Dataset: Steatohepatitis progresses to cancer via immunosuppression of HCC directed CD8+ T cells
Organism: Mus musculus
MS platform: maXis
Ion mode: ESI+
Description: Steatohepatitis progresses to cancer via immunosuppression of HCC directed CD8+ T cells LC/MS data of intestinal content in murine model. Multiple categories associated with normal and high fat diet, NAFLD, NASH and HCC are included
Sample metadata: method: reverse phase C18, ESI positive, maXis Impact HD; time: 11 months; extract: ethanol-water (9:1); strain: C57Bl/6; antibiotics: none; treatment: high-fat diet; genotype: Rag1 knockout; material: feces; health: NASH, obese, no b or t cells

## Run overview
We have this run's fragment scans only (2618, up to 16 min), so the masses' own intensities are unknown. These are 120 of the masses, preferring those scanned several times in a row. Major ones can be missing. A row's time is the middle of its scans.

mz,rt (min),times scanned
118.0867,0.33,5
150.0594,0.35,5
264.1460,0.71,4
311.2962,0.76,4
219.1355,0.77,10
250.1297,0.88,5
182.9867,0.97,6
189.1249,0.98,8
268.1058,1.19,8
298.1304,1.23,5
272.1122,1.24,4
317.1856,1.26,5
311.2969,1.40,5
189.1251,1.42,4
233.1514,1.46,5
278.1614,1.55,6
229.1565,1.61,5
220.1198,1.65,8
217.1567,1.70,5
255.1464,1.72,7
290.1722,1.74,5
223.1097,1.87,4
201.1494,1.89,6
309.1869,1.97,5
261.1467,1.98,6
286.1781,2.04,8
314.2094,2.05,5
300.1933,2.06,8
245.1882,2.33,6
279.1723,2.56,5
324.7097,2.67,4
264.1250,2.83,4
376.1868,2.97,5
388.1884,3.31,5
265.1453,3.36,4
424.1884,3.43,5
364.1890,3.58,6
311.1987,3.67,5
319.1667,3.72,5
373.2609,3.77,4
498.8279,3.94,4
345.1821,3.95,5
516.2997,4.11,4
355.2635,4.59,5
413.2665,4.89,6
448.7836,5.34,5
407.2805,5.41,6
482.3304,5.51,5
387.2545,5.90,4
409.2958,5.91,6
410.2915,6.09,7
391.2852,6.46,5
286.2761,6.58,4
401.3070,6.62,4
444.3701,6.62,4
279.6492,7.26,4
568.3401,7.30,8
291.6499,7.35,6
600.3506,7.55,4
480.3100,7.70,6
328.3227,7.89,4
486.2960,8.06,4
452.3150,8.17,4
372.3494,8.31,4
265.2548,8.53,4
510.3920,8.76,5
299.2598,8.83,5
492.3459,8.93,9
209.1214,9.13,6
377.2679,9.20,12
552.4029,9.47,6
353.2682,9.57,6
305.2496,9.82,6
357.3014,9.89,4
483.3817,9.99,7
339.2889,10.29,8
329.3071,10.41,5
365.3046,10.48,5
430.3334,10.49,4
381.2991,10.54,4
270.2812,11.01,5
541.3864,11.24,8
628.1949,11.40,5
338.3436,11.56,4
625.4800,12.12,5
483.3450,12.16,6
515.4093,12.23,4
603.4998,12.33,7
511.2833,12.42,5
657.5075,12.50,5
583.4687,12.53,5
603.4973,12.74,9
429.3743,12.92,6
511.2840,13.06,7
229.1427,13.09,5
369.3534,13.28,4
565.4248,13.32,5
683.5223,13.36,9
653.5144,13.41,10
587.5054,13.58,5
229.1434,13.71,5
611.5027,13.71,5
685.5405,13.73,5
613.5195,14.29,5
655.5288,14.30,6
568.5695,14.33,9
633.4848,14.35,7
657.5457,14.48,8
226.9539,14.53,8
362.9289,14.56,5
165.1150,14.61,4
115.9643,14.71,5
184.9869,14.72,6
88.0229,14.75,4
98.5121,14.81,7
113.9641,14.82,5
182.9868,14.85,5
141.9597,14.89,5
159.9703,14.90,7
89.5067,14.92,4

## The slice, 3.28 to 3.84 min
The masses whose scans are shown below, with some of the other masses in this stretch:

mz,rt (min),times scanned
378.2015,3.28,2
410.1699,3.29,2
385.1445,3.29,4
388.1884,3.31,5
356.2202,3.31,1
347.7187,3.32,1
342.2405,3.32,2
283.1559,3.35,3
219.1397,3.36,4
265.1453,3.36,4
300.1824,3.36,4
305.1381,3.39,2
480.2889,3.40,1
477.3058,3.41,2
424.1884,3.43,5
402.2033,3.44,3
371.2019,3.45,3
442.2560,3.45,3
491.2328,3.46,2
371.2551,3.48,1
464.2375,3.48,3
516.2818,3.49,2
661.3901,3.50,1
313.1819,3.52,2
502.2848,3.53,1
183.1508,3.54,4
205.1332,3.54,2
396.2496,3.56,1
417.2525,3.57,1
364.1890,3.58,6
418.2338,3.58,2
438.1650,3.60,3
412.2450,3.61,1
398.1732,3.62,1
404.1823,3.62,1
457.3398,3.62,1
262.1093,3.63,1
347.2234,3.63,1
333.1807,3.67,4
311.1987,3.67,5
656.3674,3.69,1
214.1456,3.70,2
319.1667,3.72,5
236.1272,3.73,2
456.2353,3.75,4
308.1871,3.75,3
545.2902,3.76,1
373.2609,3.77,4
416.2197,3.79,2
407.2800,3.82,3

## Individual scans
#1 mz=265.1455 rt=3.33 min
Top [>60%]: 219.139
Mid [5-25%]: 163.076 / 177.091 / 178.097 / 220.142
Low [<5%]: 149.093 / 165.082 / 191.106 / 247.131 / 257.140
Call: Ion formula C15H21O4+; adduct and structure open. A better scan would help confirm this. Estimated probability 0.92.
Peaks: 219.139 C14H19O2+ loss of CH2O2; 177.091 C11H13O2+ loss of C4H8O2; 163.076 C10H11O2+

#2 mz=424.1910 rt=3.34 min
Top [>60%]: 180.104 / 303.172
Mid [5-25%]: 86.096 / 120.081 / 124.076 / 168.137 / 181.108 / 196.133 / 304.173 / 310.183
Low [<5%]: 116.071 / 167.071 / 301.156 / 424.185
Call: Low-mass fragments fit 120.081 C8H10N+, 86.096 C5H12N+.

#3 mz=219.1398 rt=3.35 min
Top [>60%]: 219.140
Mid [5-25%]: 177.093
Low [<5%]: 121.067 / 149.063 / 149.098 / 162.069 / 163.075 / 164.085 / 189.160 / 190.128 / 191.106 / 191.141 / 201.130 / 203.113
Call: Best ion formula, uncertain: C14H19O2+. Estimated probability 0.61.
Peaks: 219.140 precursor; 191.106 C12H15O2+ loss of C2H4; 177.093 C11H13O2+ loss of C3H6; 149.098 C10H13O+ loss of C4H6O

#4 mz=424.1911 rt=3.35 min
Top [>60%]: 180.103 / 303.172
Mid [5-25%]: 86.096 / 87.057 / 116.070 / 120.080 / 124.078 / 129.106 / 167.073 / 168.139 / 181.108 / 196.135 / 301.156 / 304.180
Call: Low-mass fragments fit 116.070 C5H10NO2+, 87.057 C3H7N2O+, 86.096 C5H12N+.

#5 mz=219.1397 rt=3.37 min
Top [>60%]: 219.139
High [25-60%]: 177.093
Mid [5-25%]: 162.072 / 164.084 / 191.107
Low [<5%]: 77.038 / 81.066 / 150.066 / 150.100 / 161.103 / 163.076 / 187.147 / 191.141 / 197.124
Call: Best ion formula, uncertain: C14H19O2+. Estimated probability 0.87.
Peaks: 219.139 precursor; 191.107 C12H15O2+ loss of C2H4; 177.093 C11H13O2+ loss of C3H6; 163.076 C10H11O2+ loss of C4H8; 77.038 C6H5+

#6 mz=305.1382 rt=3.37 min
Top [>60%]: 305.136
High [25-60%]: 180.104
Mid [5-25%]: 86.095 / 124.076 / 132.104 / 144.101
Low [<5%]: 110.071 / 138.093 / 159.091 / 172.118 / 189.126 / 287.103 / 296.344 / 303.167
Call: Low-mass fragments fit 138.093 C8H12NO+.

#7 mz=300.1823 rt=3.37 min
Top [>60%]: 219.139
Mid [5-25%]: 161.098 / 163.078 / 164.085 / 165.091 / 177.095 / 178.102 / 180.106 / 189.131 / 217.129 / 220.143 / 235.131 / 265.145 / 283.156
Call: Best ion formula, uncertain: C15H26NO5+. A better scan would help confirm this. Estimated probability 0.80.
Peaks: 283.156 C15H23O5+ loss of NH3; 265.145 C15H21O4+ loss of H2O + NH3; 219.139 C14H19O2+; 165.091 C10H13O2+; 161.098 C11H13O+

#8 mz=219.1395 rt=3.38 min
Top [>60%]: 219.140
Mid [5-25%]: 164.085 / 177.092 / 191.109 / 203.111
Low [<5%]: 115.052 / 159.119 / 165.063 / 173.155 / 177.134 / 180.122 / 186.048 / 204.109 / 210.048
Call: Losses from the precursor: C2H4 to 191.109, C3H6 to 177.092, C2H4O2 to 159.119. Low-mass fragments fit 159.119 C12H15+.

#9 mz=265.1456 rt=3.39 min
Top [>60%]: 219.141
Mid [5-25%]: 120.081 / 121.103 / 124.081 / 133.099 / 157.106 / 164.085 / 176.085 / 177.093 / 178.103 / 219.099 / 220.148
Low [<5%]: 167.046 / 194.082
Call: Best ion formula, uncertain: C15H21O4+.

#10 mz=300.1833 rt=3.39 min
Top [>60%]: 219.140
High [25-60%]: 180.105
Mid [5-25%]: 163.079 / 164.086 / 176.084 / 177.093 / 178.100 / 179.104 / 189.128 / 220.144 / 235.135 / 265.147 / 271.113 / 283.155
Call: Best ion formula, uncertain: C15H26NO5+. A better scan would help confirm this. Estimated probability 0.79.
Peaks: 283.155 C15H23O5+ loss of NH3; 235.135 C14H19O3+; 219.140 C14H19O2+; 189.128 C13H17O+

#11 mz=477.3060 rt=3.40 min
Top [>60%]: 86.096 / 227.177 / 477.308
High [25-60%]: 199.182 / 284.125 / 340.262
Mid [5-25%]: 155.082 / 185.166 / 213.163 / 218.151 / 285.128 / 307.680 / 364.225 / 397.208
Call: Low-mass fragments fit 86.096 C5H12N+.

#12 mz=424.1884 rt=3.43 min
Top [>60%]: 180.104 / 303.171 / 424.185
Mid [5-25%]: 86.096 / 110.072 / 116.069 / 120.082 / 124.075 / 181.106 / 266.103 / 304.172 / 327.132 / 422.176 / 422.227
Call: Best ion formula, uncertain: C21H27N3NaO5+. Another ion of the same compound would help confirm this. Estimated probability 0.61.
Peaks: 424.185 precursor; 327.132 C16H20N2NaO4+ loss of C5H7NO; 180.104 C10H14NO2+; 124.075 C7H10NO+; 120.082 C8H10N+; 110.072 C5H8N3+; 86.096 C5H12N+

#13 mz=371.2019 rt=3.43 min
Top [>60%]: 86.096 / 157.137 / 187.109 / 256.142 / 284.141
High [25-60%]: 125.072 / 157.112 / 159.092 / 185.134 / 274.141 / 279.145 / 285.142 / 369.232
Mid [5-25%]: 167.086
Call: Low-mass fragments fit 159.092 C10H11N2+, 125.072 C6H9N2O+, 86.096 C5H12N+.

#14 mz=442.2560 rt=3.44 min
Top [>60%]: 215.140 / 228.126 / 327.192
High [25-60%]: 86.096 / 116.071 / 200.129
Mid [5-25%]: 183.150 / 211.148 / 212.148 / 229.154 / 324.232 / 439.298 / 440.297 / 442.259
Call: [M+H]+ of C21H35N3O7; a weak lead is COC(=O)CCC(=O)NC(CC(C)C)C(=O)NC(C(=O)N1CCCC1C(=O)O)C(C)C or something close to it. Estimated probability 0.52. Class: Carboxylic acids and derivatives.
Peaks: 442.259 precursor; 327.192 C16H27N2O5+; 229.154 C11H21N2O3+; 228.126 C11H18NO4+; 215.140 C10H19N2O3+; 211.148 C16H19+; 200.129 C10H18NO3+; 183.150 C10H19N2O+; 116.071 C5H10NO2+; 86.096 C5H12N+
Ranked candidates for C21H35N3O7 [M+H]+: COC(=O)CCC(=O)NC(CC(C)C)C(=O)NC(C(=O)N1CCCC1C(=O)O)C(C)C, p=0.11; CC(C)CC(NC(=O)CCCC(=O)O)C(=O)NC(C(=O)N1CCCC1C(=O)O)C(C)C (in silico), p=0.03; something else, p=0.86

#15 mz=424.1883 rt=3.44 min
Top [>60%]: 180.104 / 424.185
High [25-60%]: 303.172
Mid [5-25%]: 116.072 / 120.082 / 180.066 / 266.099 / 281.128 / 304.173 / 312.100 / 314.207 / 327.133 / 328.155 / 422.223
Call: Low-mass fragments fit 120.082 C8H10N+, 116.072 C5H10NO2+.

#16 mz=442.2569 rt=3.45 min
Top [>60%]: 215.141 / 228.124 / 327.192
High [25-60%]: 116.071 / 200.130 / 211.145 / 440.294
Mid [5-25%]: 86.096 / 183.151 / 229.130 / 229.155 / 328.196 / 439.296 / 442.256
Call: [M+H]+ of C21H35N3O7; a weak lead is COC(=O)CCC(=O)NC(CC(C)C)C(=O)NC(C(=O)N1CCCC1C(=O)O)C(C)C or something close to it. Estimated probability 0.52. Class: Carboxylic acids and derivatives.
Peaks: 442.256 precursor; 327.192 C16H27N2O5+; 229.155 C11H21N2O3+; 228.124 C11H18NO4+; 215.141 C10H19N2O3+; 211.145 C11H19N2O2+; 200.130 C10H18NO3+; 183.151 C10H19N2O+; 116.071 C5H10NO2+; 86.096 C5H12N+
Ranked candidates for C21H35N3O7 [M+H]+: COC(=O)CCC(=O)NC(CC(C)C)C(=O)NC(C(=O)N1CCCC1C(=O)O)C(C)C, p=0.11; CC(C)CC(NC(=O)CCCC(=O)O)C(=O)NC(C(=O)N1CCCC1C(=O)O)C(C)C (in silico), p=0.03; something else, p=0.86

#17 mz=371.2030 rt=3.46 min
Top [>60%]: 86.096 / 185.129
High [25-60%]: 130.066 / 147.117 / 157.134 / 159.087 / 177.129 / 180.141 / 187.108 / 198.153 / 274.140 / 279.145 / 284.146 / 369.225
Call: Low-mass fragments fit 130.066 C9H8N+, 86.096 C5H12N+.

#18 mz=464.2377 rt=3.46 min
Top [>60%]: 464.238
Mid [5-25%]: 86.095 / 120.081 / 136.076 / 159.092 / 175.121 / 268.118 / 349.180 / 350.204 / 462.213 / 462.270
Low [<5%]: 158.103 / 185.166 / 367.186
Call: Comes out with scan 14, and together they fit one molecule, C21H35N3O7, as [M+H]+ there and [M+Na]+ here. The ion is then C21H35N3NaO7+.
Peaks: 464.238 precursor; 350.204 C16H29N3NaO4+; 349.180 C18H25N2O5+; 185.166 C10H21N2O+; 175.121 C9H16N2Na+; 159.092 C10H11N2+; 136.076 C8H10NO+; 120.081 C8H10N+

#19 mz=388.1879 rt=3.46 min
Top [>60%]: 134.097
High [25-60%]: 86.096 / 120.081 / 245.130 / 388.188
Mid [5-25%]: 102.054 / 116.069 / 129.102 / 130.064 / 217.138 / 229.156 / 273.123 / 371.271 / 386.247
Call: Best ion formula, uncertain: C20H26N3O5+. Estimated probability 0.57.
Peaks: 388.188 precursor; 273.123 C15H17N2O3+; 245.130 C14H17N2O2+; 229.156 C11H21N2O3+; 134.097 C9H12N+; 130.064 C9H8N+; 129.102 C6H13N2O+; 120.081 C8H10N+; 86.096 C5H12N+

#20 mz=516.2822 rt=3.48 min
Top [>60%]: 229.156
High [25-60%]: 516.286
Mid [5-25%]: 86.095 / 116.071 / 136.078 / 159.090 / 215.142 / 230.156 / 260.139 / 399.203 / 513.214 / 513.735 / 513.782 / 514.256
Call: Low-mass fragments fit 116.071 C5H10NO2+.

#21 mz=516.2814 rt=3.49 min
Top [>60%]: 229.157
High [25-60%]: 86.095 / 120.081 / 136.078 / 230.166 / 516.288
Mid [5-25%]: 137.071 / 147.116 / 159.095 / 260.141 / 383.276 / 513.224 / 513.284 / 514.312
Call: Low-mass fragments fit 136.078 C8H10NO+.

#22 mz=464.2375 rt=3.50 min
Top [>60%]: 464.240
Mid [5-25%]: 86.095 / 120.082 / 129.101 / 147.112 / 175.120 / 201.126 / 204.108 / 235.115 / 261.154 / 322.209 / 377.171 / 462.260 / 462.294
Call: Elutes with scan 14, and together they fit one molecule, C21H35N3O7, as [M+H]+ there and [M+Na]+ here. That would make the ion C21H35N3NaO7+.

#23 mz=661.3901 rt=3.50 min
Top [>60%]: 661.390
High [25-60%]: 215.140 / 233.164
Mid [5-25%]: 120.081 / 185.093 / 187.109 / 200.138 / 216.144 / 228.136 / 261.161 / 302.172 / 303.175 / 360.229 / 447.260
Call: Ion C33H53N6O8+, likely [M+H]+ of C33H52N6O8; structure open. Estimated probability 0.93. Class: Polypeptides.
Peaks: 661.390 precursor; 360.229 C20H30N3O3+; 303.175 C22H23O+; 302.172 C13H24N3O5+; 261.161 C15H21N2O2+; 228.136 C10H18N3O3+; 215.140 C10H19N2O3+; 187.109 C8H15N2O3+; 185.093 C8H13N2O3+; 120.081 C8H10N+
Ranked candidates for C33H52N6O8 [M+H]+: CC(C)CC(NC(=O)C(N)Cc1ccccc1)C(=O)NC(C(=O)NC(CO)C(=O)N1CCCC1C(=O)NC(C(=O)O)C(C)C)C(C)C (in silico), p=0.09; CCC(C)C(NC(=O)C(N)Cc1ccccc1)C(=O)NC(C(=O)NC(CO)C(=O)N1CCCC1C(=O)NC(C(=O)O)C(C)C)C(C)C (in silico), p=0.05; something else, p=0.86

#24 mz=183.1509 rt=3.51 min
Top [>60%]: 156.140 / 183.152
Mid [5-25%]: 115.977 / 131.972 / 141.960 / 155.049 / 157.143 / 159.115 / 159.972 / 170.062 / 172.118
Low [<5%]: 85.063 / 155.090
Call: Ion C10H19N2O+, likely [M+H]+ of C10H18N2O; structure open. A better scan would help confirm this. Estimated probability 0.87.
Peaks: 183.152 precursor; 156.140 C9H18NO+ loss of HCN

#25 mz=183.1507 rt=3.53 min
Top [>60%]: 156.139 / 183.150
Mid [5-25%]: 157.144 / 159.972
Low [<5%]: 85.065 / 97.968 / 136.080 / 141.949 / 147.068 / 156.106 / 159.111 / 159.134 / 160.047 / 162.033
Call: Ion C10H19N2O+, likely [M+H]+ of C10H18N2O; structure open. A better scan would help confirm this. Estimated probability 0.90.
Peaks: 183.150 precursor; 156.139 C9H18NO+ loss of HCN; 85.065 C5H9O+ loss of C5H10N2

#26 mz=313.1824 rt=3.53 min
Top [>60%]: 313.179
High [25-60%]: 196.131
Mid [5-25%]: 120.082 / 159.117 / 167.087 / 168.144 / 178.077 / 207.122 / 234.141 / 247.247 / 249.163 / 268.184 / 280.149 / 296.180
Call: Low-mass fragments fit 120.082 C8H10N+.

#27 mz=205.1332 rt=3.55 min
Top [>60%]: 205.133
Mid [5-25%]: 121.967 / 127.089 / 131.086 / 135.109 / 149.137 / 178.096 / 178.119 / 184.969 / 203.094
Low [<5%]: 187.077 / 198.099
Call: Comes out with scan 24, and the two masses fit one molecule, C10H18N2O, as [M+H]+ there and [M+Na]+ here. The ion is then C10H18N2NaO+.

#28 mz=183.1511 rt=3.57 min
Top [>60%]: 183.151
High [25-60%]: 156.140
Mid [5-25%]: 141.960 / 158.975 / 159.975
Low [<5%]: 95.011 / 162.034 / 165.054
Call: Ion C10H19N2O+, likely [M+H]+ of C10H18N2O; structure open. A better scan would help confirm this. Estimated probability 0.85.
Peaks: 183.151 precursor; 156.140 C9H18NO+ loss of HCN

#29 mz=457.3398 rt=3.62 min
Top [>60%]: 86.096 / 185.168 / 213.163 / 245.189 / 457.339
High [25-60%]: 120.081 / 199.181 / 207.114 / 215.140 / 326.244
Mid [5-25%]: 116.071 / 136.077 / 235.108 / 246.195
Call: Ion C23H45N4O5+, likely [M+H]+ of C23H44N4O5; structure open. Estimated probability 0.96.
Peaks: 457.339 precursor; 326.244 C17H32N3O3+; 245.189 C12H25N2O3+; 235.108 C12H15N2O3+; 215.140 C10H19N2O3+; 207.114 C11H15N2O2+; 199.181 C11H23N2O+; 136.077 C8H10NO+; 120.081 C8H10N+; 116.071 C5H10NO2+; 86.096 C5H12N+

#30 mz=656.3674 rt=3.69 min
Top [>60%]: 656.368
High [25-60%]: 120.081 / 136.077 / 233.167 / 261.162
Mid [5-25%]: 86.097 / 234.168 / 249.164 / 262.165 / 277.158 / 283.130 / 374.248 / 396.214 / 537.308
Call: Ion C34H50N5O8+, likely [M+H]+ of C34H49N5O8; structure open. Estimated probability 0.98.
Peaks: 656.368 precursor; 537.308 C30H41N4O5+; 396.214 C19H30N3O6+; 283.130 C13H19N2O5+; 277.158 C15H21N2O3+; 261.162 C15H21N2O2+; 249.164 C19H21+; 233.167 C14H21N2O+; 136.077 C8H10NO+; 120.081 C8H10N+; 86.097 C5H12N+
Ranked candidates for C34H49N5O8 [M+H]+: CC(C)CC(NC(=O)C(N)Cc1ccccc1)C(=O)NC(CC(C)C)C(=O)NC(Cc1ccc(O)cc1)C(=O)NC(C(=O)O)C(C)O (in silico), p=0.11; something else, p=0.89

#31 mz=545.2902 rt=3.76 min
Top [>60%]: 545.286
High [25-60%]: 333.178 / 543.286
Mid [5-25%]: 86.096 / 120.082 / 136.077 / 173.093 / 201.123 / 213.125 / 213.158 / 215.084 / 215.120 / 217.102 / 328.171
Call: Low-mass fragments fit 136.077 C8H10NO+, 120.082 C8H10N+, 86.096 C5H12N+.

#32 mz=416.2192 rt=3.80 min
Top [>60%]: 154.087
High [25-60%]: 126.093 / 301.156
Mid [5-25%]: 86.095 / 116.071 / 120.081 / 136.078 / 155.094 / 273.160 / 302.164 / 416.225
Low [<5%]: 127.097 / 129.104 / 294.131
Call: Ion C22H30N3O5+, likely [M+H]+ of C22H29N3O5; structure open. Estimated probability 0.92.
Peaks: 416.225 precursor; 301.156 C17H21N2O3+; 273.160 C16H21N2O2+; 154.087 C8H12NO2+; 129.104 C6H13N2O+; 126.093 C7H12NO+; 120.081 C8H10N+; 116.071 C5H10NO2+; 86.095 C5H12N+

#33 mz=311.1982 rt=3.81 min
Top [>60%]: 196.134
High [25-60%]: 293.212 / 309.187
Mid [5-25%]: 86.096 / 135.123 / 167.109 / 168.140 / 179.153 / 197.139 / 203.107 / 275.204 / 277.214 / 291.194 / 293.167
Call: Best ion formula, uncertain: C16H27N2O4+. A better scan would help confirm this.

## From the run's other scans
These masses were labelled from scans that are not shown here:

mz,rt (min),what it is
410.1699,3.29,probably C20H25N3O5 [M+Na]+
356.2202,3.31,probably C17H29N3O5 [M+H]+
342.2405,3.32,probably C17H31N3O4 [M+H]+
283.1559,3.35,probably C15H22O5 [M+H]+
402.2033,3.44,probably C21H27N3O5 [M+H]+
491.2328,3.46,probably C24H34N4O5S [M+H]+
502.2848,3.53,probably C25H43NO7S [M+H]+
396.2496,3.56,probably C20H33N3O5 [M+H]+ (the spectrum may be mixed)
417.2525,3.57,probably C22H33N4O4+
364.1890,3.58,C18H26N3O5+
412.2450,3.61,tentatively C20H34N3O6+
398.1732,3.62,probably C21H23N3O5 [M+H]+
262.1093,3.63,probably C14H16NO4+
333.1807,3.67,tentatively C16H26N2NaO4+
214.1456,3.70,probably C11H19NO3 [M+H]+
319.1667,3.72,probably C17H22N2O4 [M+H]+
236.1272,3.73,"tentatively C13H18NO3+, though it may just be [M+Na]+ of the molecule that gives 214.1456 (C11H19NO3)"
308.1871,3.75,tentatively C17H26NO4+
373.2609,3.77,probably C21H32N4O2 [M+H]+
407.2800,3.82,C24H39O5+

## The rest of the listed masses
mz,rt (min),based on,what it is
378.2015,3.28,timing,probably [M+Na]+ of the molecule that gives 356.2202 (C17H29N3O5)
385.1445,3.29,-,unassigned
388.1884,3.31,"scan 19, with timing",probably [M+H]+ of the molecule that gives 410.1699 (C20H25N3O5)
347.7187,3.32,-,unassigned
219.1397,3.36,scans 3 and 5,tentatively C14H19O2+
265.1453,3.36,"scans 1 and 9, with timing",probably [M+H-H2O]+ of the molecule that gives 283.1559 (C15H22O5)
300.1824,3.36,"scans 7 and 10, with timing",probably [M+NH4]+ of the molecule that gives 283.1559 (C15H22O5)
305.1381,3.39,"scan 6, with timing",probably [M+Na]+ of the molecule that gives 283.1559 (C15H22O5)
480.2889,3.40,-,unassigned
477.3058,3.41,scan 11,unassigned
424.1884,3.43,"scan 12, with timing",probably [M+Na]+ of the molecule that gives 402.2033 (C21H27N3O5)
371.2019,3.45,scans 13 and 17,unassigned
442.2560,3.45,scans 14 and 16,"tentatively COC(=O)CCC(=O)NC(CC(C)C)C(=O)NC(C(=O)N1CCCC1C(=O)O)C(C)C or an isomer, C21H35N3O7 [M+H]+"
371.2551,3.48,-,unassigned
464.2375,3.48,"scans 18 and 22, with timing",probably [M+Na]+ of the molecule that gives 442.2560 (C21H35N3O7)
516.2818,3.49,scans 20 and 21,unassigned
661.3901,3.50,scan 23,probably C33H52N6O8 [M+H]+
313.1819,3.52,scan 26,unassigned
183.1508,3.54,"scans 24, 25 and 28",probably C10H18N2O [M+H]+
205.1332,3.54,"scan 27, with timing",probably [M+Na]+ of the molecule that gives 183.1508 (C10H18N2O)
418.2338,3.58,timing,probably [M+Na]+ of the molecule that gives 396.2496 (C20H33N3O5)
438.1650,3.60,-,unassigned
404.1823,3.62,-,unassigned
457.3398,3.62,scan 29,probably C23H44N4O5 [M+H]+
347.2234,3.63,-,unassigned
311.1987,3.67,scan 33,tentatively C16H27N2O4+
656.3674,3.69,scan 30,probably C34H49N5O8 [M+H]+
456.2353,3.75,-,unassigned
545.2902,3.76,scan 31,unassigned
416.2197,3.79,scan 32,probably C22H29N3O5 [M+H]+

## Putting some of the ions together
- At 3.29 min, 2 masses probably come from one molecule, C20H25N3O5: 410.1699 [M+Na]+ and 388.1884 [M+H]+.
- At 3.31 min, 2 masses probably come from one molecule, C17H29N3O5: 356.2202 [M+H]+ and 378.2015 [M+Na]+.
- At 3.35 min, 4 masses probably come from one molecule, C15H22O5: 283.1559 [M+H]+, 305.1381 [M+Na]+, 300.1824 [M+NH4]+ and 265.1453 [M+H-H2O]+.
- At 3.44 min, 2 masses probably come from one molecule, C21H27N3O5: 402.2033 [M+H]+ and 424.1884 [M+Na]+.
- At 3.45 min, 2 masses probably come from one molecule, tentatively COC(=O)CCC(=O)NC(CC(C)C)C(=O)NC(C(=O)N1CCCC1C(=O)O)C(C)C or an isomer (C21H35N3O7): 442.2560 [M+H]+ and 464.2375 [M+Na]+.
- At 3.54 min, 2 masses probably come from one molecule, C10H18N2O: 183.1508 [M+H]+ and 205.1332 [M+Na]+.
- At 3.56 min, 2 masses probably come from one molecule, C20H33N3O5: 396.2496 [M+H]+ and 418.2338 [M+Na]+.